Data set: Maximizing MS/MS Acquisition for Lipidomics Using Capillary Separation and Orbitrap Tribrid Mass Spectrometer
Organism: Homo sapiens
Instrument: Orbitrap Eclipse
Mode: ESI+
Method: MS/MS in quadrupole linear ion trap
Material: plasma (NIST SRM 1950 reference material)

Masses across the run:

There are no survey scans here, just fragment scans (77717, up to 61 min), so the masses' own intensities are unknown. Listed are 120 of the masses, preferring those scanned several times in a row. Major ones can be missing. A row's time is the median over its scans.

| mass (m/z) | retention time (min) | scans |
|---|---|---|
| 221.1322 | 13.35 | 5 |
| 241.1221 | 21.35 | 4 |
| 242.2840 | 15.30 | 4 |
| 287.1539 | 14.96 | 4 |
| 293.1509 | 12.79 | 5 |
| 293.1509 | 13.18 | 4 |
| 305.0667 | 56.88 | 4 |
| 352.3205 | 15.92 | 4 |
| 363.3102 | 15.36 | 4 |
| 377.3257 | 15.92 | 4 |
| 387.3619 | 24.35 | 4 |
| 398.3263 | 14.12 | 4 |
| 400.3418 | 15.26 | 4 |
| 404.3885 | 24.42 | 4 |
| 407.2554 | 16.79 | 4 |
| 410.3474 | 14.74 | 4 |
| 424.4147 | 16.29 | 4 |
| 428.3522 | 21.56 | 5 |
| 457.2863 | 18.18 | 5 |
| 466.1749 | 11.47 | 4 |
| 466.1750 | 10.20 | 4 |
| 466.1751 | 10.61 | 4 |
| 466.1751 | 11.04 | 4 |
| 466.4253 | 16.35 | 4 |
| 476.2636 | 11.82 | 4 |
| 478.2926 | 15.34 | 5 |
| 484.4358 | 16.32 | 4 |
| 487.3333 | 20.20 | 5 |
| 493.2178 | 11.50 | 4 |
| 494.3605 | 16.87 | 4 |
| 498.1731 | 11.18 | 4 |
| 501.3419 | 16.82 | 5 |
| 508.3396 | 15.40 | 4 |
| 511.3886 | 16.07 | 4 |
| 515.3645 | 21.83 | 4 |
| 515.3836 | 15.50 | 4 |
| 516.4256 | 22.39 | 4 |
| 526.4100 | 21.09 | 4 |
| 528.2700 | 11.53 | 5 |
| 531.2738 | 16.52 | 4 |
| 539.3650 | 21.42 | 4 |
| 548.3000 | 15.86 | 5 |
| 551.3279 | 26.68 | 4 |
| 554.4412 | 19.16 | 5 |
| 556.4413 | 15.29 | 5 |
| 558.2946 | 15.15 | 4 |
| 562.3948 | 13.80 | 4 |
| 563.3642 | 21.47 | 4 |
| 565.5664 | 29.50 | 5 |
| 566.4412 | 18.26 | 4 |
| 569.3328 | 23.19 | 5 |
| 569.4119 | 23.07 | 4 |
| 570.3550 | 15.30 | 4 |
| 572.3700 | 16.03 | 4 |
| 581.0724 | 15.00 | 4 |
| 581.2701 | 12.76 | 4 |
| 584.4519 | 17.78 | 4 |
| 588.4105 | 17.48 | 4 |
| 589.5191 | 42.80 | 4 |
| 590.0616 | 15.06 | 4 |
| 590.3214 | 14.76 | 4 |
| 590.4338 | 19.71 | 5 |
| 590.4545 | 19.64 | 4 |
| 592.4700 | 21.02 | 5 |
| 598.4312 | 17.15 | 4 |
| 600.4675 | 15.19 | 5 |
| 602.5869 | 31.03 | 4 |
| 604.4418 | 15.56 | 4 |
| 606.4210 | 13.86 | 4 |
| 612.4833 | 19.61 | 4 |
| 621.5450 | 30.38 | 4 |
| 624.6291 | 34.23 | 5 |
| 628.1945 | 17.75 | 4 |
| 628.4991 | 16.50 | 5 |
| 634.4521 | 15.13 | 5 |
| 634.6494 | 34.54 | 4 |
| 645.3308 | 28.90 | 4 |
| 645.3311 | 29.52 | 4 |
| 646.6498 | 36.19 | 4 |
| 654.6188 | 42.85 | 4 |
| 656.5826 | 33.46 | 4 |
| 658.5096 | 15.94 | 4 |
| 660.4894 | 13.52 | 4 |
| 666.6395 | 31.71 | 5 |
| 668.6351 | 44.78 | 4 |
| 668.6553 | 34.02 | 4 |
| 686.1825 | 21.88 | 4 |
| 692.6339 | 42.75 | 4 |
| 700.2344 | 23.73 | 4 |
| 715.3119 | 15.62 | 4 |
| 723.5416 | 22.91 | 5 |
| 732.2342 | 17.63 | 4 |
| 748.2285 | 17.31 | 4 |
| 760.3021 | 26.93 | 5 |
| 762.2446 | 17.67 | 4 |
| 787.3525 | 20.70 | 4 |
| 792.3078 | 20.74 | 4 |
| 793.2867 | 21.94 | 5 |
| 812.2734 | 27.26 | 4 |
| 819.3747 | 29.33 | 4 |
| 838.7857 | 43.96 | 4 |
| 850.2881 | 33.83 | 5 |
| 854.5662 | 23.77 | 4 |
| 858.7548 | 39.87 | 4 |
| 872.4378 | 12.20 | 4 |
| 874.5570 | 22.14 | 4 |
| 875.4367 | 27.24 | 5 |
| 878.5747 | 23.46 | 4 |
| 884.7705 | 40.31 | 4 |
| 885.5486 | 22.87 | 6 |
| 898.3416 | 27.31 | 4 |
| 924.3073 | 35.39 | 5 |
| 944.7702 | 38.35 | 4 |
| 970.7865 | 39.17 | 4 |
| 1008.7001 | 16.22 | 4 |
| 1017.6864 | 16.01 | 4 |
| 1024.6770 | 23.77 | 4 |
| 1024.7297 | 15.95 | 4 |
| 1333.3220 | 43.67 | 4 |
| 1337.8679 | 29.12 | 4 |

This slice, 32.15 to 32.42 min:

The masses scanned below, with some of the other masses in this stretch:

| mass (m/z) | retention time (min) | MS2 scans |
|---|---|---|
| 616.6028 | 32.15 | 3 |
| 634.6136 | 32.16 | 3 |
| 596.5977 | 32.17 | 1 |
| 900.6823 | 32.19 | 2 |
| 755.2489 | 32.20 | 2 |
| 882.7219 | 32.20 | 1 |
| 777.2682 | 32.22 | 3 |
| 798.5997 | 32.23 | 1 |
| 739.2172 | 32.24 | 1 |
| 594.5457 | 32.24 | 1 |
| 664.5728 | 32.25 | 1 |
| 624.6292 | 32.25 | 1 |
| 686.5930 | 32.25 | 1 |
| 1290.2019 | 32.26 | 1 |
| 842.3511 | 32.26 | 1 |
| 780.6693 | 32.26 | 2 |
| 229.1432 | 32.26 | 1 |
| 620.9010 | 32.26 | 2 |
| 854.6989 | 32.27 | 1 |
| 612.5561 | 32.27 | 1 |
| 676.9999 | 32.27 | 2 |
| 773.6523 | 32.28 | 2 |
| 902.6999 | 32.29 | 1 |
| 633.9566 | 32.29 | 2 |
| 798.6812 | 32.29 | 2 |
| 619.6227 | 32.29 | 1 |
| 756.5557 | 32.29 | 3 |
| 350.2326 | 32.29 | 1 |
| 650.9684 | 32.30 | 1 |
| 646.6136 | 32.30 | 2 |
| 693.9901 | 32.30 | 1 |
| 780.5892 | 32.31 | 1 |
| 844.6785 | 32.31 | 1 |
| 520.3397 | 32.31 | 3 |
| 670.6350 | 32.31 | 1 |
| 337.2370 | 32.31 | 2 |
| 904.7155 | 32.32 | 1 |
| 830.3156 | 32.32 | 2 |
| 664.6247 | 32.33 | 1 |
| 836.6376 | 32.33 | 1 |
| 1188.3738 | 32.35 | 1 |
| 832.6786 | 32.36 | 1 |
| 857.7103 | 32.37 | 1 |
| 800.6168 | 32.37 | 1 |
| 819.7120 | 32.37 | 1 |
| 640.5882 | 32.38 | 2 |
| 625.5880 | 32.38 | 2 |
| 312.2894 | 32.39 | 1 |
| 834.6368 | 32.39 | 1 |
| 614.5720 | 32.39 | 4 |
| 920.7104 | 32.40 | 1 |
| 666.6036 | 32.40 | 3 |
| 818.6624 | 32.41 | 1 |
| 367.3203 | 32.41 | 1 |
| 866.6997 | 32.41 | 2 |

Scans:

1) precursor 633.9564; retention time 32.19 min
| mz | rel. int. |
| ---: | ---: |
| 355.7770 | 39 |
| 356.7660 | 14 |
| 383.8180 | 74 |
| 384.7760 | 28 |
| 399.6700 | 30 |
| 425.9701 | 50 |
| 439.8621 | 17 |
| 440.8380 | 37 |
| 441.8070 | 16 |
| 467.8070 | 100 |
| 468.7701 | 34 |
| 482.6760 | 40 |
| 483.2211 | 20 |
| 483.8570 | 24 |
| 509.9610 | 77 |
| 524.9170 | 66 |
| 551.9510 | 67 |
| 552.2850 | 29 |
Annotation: Reads as inorganic or metal-containing ion.

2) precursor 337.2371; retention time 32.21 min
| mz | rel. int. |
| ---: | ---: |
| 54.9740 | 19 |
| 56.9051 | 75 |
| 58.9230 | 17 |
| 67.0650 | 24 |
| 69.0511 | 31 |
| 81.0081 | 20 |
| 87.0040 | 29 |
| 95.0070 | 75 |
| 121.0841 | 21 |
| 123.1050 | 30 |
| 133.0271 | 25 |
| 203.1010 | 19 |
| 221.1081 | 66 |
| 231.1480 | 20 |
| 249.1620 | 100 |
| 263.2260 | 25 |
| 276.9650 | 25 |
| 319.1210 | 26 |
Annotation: Ion formula probably C20H33O4+. Much of the strong signal is not assigned to this ion.

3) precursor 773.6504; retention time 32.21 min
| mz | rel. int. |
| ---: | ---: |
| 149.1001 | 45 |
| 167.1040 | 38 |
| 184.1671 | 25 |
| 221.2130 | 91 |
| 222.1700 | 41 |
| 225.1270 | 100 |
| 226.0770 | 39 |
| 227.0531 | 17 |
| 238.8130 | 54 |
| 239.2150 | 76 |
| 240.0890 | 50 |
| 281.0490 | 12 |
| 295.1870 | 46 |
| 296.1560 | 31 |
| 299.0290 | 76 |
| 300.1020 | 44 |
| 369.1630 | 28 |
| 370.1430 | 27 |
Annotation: Ion formula probably C44H90N2O6P+. A better scan would help confirm this.

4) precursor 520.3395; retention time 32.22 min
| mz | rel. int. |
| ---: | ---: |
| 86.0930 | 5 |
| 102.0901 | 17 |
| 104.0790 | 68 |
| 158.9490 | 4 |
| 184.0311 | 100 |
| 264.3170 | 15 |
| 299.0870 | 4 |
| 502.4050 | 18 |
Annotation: C26H51NO7P+; most likely C26H50NO7P as [M+H]+. No structure assigned. Likely class: Glycerophospholipids. A better scan would help confirm this.
Annotated peaks: 102.0901 C5H12NO+

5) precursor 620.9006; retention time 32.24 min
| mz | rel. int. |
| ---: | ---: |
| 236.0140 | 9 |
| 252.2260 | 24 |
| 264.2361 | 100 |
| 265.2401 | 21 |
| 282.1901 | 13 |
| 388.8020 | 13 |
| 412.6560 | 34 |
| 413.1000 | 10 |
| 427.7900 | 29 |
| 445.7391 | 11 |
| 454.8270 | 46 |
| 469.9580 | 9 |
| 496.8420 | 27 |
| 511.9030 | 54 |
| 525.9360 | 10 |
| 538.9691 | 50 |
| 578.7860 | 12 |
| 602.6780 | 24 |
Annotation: Reads as inorganic or metal-containing ion.

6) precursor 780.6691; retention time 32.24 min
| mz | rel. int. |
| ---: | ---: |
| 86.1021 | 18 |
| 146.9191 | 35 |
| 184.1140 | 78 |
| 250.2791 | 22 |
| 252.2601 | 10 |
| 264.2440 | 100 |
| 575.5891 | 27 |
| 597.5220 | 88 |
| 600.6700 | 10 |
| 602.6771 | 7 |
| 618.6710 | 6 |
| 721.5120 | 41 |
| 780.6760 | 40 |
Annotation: Ion formula probably C47H90NO7+. A better scan would help confirm this. Much of the strong signal is not assigned to this ion.

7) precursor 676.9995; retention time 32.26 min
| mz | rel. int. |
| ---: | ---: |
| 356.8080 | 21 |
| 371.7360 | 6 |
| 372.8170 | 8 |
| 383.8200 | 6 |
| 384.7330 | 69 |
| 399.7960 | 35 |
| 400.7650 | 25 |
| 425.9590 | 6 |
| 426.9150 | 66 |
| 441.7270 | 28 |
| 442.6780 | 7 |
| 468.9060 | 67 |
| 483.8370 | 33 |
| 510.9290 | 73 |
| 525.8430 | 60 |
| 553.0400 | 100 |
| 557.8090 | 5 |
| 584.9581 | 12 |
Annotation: Reads as inorganic or metal-containing ion.

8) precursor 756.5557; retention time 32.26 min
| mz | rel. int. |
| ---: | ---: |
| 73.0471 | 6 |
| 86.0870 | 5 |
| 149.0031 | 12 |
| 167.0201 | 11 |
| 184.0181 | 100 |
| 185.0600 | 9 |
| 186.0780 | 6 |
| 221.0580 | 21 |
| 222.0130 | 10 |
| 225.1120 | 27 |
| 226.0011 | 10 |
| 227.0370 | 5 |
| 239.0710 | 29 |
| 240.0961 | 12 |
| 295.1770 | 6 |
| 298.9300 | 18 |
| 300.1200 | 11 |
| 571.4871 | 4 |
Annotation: Ion formula probably C42H79NO8P+. A better scan would help confirm this. Much of the strong signal is not assigned to this ion.

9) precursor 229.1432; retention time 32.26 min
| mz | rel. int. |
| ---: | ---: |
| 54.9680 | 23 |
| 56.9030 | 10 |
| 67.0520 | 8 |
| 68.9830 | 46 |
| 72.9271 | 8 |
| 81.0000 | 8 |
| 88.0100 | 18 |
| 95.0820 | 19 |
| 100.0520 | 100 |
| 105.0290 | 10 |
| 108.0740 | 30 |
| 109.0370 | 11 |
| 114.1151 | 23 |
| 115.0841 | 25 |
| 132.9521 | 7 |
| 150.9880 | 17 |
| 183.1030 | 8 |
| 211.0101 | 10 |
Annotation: Ion formula probably C12H21O4+.

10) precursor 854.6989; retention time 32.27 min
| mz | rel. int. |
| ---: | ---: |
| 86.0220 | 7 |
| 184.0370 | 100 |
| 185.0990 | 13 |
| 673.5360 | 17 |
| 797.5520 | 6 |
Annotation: Tentatively the lipid PC O-42:3 (C50H96NO7P, [M+H]+). A better scan would help confirm this.
Annotated peaks: 184.0370 C4H11NO5P+

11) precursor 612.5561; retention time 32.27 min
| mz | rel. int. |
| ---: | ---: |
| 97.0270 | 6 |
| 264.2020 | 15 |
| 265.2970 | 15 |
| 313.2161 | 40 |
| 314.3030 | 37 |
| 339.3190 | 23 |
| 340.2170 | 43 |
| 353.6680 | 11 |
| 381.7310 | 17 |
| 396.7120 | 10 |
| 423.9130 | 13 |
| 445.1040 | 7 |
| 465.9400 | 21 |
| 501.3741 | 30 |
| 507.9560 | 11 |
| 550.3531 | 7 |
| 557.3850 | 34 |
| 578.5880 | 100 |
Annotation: Ion formula probably C37H74NO5+. Much of the strong signal is not assigned to this ion.

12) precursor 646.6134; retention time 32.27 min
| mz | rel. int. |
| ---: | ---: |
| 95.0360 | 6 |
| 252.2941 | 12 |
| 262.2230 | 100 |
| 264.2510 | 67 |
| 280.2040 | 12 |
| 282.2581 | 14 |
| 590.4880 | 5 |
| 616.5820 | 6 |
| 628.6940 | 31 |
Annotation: Ion formula probably C42H80NO3+. A better scan would help confirm this. Much of the strong signal is not assigned to this ion.

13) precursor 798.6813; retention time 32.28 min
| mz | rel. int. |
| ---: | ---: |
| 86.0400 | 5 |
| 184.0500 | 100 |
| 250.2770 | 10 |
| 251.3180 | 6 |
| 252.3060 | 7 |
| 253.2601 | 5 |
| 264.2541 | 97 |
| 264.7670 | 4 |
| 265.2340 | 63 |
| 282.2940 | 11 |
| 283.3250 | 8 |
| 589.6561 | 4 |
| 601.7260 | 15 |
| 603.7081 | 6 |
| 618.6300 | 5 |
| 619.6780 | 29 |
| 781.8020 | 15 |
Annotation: Ion formula C47H92NO8+; adduct and structure open. A better scan would help confirm this. Much of the strong signal is not assigned to this ion.

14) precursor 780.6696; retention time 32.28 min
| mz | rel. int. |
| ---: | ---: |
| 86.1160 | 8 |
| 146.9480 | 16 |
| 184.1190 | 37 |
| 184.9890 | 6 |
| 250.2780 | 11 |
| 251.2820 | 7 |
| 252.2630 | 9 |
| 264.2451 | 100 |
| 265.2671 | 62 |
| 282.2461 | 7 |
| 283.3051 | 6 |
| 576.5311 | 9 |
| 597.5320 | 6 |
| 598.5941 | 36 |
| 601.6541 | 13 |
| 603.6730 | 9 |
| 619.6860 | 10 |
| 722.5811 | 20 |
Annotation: Ion formula probably C47H90NO7+. A better scan would help confirm this.

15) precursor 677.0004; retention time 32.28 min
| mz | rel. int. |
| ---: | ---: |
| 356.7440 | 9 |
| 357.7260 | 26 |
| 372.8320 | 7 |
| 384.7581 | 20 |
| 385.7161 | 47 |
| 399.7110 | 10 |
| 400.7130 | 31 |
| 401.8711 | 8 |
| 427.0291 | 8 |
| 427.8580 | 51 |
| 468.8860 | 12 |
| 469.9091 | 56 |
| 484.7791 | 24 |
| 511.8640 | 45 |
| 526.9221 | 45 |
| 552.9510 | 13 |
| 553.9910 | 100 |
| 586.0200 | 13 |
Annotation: Reads as inorganic or metal-containing ion.

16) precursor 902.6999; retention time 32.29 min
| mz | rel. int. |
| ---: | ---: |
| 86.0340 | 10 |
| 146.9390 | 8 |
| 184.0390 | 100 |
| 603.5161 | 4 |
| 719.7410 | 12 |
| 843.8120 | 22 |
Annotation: Tentatively the lipid PC O-44:4 (C52H98NO7P, [M+Na]+). This ion alone may not settle the call.
Annotated peaks: 184.0390 C11H6NO2+

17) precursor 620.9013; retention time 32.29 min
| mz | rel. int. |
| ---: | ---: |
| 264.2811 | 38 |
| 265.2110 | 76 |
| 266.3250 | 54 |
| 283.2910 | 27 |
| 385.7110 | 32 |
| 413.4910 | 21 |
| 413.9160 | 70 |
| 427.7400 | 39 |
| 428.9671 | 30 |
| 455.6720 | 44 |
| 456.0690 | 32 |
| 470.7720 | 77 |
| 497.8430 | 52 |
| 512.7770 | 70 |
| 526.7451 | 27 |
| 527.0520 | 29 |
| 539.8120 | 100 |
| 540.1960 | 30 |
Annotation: Reads as inorganic or metal-containing ion.

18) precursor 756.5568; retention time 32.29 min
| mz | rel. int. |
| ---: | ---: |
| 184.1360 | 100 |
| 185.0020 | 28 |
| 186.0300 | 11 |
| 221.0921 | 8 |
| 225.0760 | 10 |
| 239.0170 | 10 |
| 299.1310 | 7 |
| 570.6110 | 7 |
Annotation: Ion formula probably C42H79NO8P+. A better scan would help confirm this.
Annotated peaks: 186.0300 C7H9NO3P+ | 225.0760 C11H13O5+

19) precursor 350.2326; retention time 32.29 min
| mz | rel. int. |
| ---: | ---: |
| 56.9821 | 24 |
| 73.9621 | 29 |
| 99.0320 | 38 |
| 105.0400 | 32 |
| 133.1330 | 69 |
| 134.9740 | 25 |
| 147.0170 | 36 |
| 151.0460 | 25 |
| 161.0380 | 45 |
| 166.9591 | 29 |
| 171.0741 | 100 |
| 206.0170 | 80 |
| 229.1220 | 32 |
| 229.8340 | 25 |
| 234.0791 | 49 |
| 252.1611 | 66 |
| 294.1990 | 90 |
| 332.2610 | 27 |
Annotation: Ion formula probably C20H32NO4+. Much of the strong signal is not assigned to this ion.

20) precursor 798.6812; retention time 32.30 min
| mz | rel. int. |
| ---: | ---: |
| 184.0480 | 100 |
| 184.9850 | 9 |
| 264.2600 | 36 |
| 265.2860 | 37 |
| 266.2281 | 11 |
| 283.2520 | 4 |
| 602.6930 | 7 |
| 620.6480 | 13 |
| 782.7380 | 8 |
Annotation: Ion formula C47H92NO8+; adduct and structure open. A better scan would help confirm this. Much of the strong signal is not assigned to this ion.

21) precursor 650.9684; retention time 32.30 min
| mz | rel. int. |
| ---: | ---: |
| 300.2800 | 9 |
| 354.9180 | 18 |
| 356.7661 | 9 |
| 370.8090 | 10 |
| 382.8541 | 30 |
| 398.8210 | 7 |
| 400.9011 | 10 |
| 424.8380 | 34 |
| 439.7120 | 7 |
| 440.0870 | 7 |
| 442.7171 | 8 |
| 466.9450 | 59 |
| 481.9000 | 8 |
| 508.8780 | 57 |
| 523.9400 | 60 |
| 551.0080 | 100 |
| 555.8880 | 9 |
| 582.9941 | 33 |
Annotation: Reads as inorganic or metal-containing ion.

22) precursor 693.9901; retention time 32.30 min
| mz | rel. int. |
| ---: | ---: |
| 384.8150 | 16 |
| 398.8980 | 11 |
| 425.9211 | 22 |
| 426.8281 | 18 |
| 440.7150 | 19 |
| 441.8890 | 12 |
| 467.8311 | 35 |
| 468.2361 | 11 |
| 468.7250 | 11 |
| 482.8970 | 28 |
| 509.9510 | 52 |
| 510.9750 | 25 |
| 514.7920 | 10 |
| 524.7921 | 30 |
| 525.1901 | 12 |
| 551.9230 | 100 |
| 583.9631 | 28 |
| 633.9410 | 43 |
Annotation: Reads as inorganic or metal-containing ion.

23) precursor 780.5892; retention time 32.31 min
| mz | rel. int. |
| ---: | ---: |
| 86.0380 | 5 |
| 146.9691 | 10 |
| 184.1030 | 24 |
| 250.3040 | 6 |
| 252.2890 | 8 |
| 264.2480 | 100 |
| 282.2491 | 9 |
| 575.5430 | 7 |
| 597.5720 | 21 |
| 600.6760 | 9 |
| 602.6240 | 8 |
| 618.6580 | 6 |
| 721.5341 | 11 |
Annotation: Ion formula probably C45H83NO7P+. A better scan would help confirm this. Much of the strong signal is not assigned to this ion.

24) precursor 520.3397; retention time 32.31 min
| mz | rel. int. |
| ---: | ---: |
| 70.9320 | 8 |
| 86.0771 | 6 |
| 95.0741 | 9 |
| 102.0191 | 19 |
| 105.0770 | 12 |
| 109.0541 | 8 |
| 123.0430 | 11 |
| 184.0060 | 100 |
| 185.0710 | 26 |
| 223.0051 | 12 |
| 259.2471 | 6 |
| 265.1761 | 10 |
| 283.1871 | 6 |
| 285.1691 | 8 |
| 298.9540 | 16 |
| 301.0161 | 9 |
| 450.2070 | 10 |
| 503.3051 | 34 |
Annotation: C26H51NO7P+; most likely C26H50NO7P as [M+H]+. No structure assigned. Likely class: Glycerophospholipids. A better scan would help confirm this.
Annotated peaks: 102.0191 C3H4NO3+ | 123.0430 C7H7O2+

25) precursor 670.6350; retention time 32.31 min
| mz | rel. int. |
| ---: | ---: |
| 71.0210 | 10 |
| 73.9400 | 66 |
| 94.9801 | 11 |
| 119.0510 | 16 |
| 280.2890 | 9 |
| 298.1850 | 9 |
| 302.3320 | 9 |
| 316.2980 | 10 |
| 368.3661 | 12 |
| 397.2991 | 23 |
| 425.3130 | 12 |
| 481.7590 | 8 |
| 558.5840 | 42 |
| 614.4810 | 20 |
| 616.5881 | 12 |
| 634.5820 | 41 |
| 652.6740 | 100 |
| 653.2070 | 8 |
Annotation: Ion formula probably C41H84NO5+.

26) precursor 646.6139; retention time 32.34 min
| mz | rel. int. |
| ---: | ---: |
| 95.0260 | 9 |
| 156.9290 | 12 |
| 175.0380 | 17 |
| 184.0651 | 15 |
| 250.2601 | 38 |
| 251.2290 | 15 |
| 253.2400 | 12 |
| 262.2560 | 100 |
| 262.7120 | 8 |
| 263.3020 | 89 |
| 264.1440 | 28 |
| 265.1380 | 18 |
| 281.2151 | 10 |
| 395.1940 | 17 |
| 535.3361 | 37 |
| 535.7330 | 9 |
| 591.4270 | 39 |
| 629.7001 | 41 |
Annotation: Ion formula probably C42H80NO3+. Much of the strong signal is not assigned to this ion.

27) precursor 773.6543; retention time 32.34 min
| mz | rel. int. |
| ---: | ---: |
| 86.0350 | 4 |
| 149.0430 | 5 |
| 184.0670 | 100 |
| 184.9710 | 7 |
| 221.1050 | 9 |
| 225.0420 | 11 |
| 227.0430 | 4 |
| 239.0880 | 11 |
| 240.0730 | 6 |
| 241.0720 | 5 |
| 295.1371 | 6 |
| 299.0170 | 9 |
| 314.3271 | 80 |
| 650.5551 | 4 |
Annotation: Ion formula probably C44H90N2O6P+.

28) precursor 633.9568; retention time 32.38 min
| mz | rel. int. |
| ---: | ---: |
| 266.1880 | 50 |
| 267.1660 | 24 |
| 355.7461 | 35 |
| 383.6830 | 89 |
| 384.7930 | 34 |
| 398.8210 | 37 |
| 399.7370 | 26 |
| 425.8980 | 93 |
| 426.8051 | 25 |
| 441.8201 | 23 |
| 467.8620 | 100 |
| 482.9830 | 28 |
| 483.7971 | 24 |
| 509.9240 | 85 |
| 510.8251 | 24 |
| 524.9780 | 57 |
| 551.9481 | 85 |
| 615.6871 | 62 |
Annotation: Reads as inorganic or metal-containing ion.

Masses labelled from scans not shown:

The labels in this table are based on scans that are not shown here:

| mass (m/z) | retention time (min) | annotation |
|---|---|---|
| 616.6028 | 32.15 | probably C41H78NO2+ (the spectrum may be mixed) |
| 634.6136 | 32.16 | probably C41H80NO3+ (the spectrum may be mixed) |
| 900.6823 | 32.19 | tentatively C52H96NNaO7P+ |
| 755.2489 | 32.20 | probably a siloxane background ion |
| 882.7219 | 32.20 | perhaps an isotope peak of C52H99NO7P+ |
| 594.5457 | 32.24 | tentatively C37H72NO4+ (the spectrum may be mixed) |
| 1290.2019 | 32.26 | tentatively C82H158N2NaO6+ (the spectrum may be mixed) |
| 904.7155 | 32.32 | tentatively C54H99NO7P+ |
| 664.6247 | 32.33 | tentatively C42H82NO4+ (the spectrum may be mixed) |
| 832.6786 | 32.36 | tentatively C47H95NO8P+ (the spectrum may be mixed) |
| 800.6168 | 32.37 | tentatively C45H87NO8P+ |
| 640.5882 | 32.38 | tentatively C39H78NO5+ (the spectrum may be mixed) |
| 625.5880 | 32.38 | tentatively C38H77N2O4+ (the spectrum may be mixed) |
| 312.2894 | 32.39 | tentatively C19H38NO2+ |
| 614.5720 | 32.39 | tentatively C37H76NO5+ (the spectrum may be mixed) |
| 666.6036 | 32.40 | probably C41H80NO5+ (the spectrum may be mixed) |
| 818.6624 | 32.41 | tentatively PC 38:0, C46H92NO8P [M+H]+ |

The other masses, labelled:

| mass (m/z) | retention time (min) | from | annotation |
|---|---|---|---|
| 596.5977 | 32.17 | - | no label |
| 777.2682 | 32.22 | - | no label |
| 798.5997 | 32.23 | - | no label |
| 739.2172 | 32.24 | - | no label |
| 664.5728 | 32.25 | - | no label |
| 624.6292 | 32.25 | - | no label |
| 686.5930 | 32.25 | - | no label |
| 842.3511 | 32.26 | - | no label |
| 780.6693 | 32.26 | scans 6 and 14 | tentatively C47H90NO7+ (the spectrum may be mixed) |
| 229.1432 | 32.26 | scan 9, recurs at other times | tentatively C12H21O4+ (perhaps background, or a peak's tail) |
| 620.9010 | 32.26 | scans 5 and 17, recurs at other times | probably an inorganic or metal-containing ion (perhaps background, or a peak's tail) |
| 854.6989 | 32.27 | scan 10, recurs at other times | tentatively PC O-42:3, C50H96NO7P [M+H]+ (perhaps background, or a peak's tail) |
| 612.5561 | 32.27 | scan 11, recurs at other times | tentatively C37H74NO5+ (the spectrum may be mixed) (perhaps background, or a peak's tail) |
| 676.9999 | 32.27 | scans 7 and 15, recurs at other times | probably an inorganic or metal-containing ion (perhaps background, or a peak's tail) |
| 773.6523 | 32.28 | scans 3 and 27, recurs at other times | tentatively C44H90N2O6P+ (perhaps background, or a peak's tail) |
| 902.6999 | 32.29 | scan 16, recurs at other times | tentatively PC O-44:4, C52H98NO7P [M+Na]+ (perhaps background, or a peak's tail) |
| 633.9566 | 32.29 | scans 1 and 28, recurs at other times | probably an inorganic or metal-containing ion (perhaps background, or a peak's tail) |
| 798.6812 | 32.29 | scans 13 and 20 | probably C47H92NO8+ (the spectrum may be mixed) |
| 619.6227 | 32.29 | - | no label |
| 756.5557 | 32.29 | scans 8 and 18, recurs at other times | tentatively C42H79NO8P+ (the spectrum may be mixed) (perhaps background, or a peak's tail) |
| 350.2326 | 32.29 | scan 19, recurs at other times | tentatively C20H32NO4+ (the spectrum may be mixed) (perhaps background, or a peak's tail) |
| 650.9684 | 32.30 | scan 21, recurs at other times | probably an inorganic or metal-containing ion (perhaps background, or a peak's tail) |
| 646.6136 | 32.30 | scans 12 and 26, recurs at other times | tentatively C42H80NO3+ (the spectrum may be mixed) (perhaps background, or a peak's tail) |
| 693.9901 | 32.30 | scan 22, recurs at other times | probably an inorganic or metal-containing ion (perhaps background, or a peak's tail) |
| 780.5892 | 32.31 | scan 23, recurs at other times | tentatively C45H83NO7P+ (the spectrum may be mixed) (perhaps background, or a peak's tail) |
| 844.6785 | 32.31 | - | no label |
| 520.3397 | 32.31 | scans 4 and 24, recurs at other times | probably C26H50NO7P [M+H]+ (perhaps background, or a peak's tail) |
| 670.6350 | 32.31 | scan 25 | tentatively C41H84NO5+ |
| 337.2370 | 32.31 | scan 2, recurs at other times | tentatively C20H33O4+ (the spectrum may be mixed) (perhaps background, or a peak's tail) |
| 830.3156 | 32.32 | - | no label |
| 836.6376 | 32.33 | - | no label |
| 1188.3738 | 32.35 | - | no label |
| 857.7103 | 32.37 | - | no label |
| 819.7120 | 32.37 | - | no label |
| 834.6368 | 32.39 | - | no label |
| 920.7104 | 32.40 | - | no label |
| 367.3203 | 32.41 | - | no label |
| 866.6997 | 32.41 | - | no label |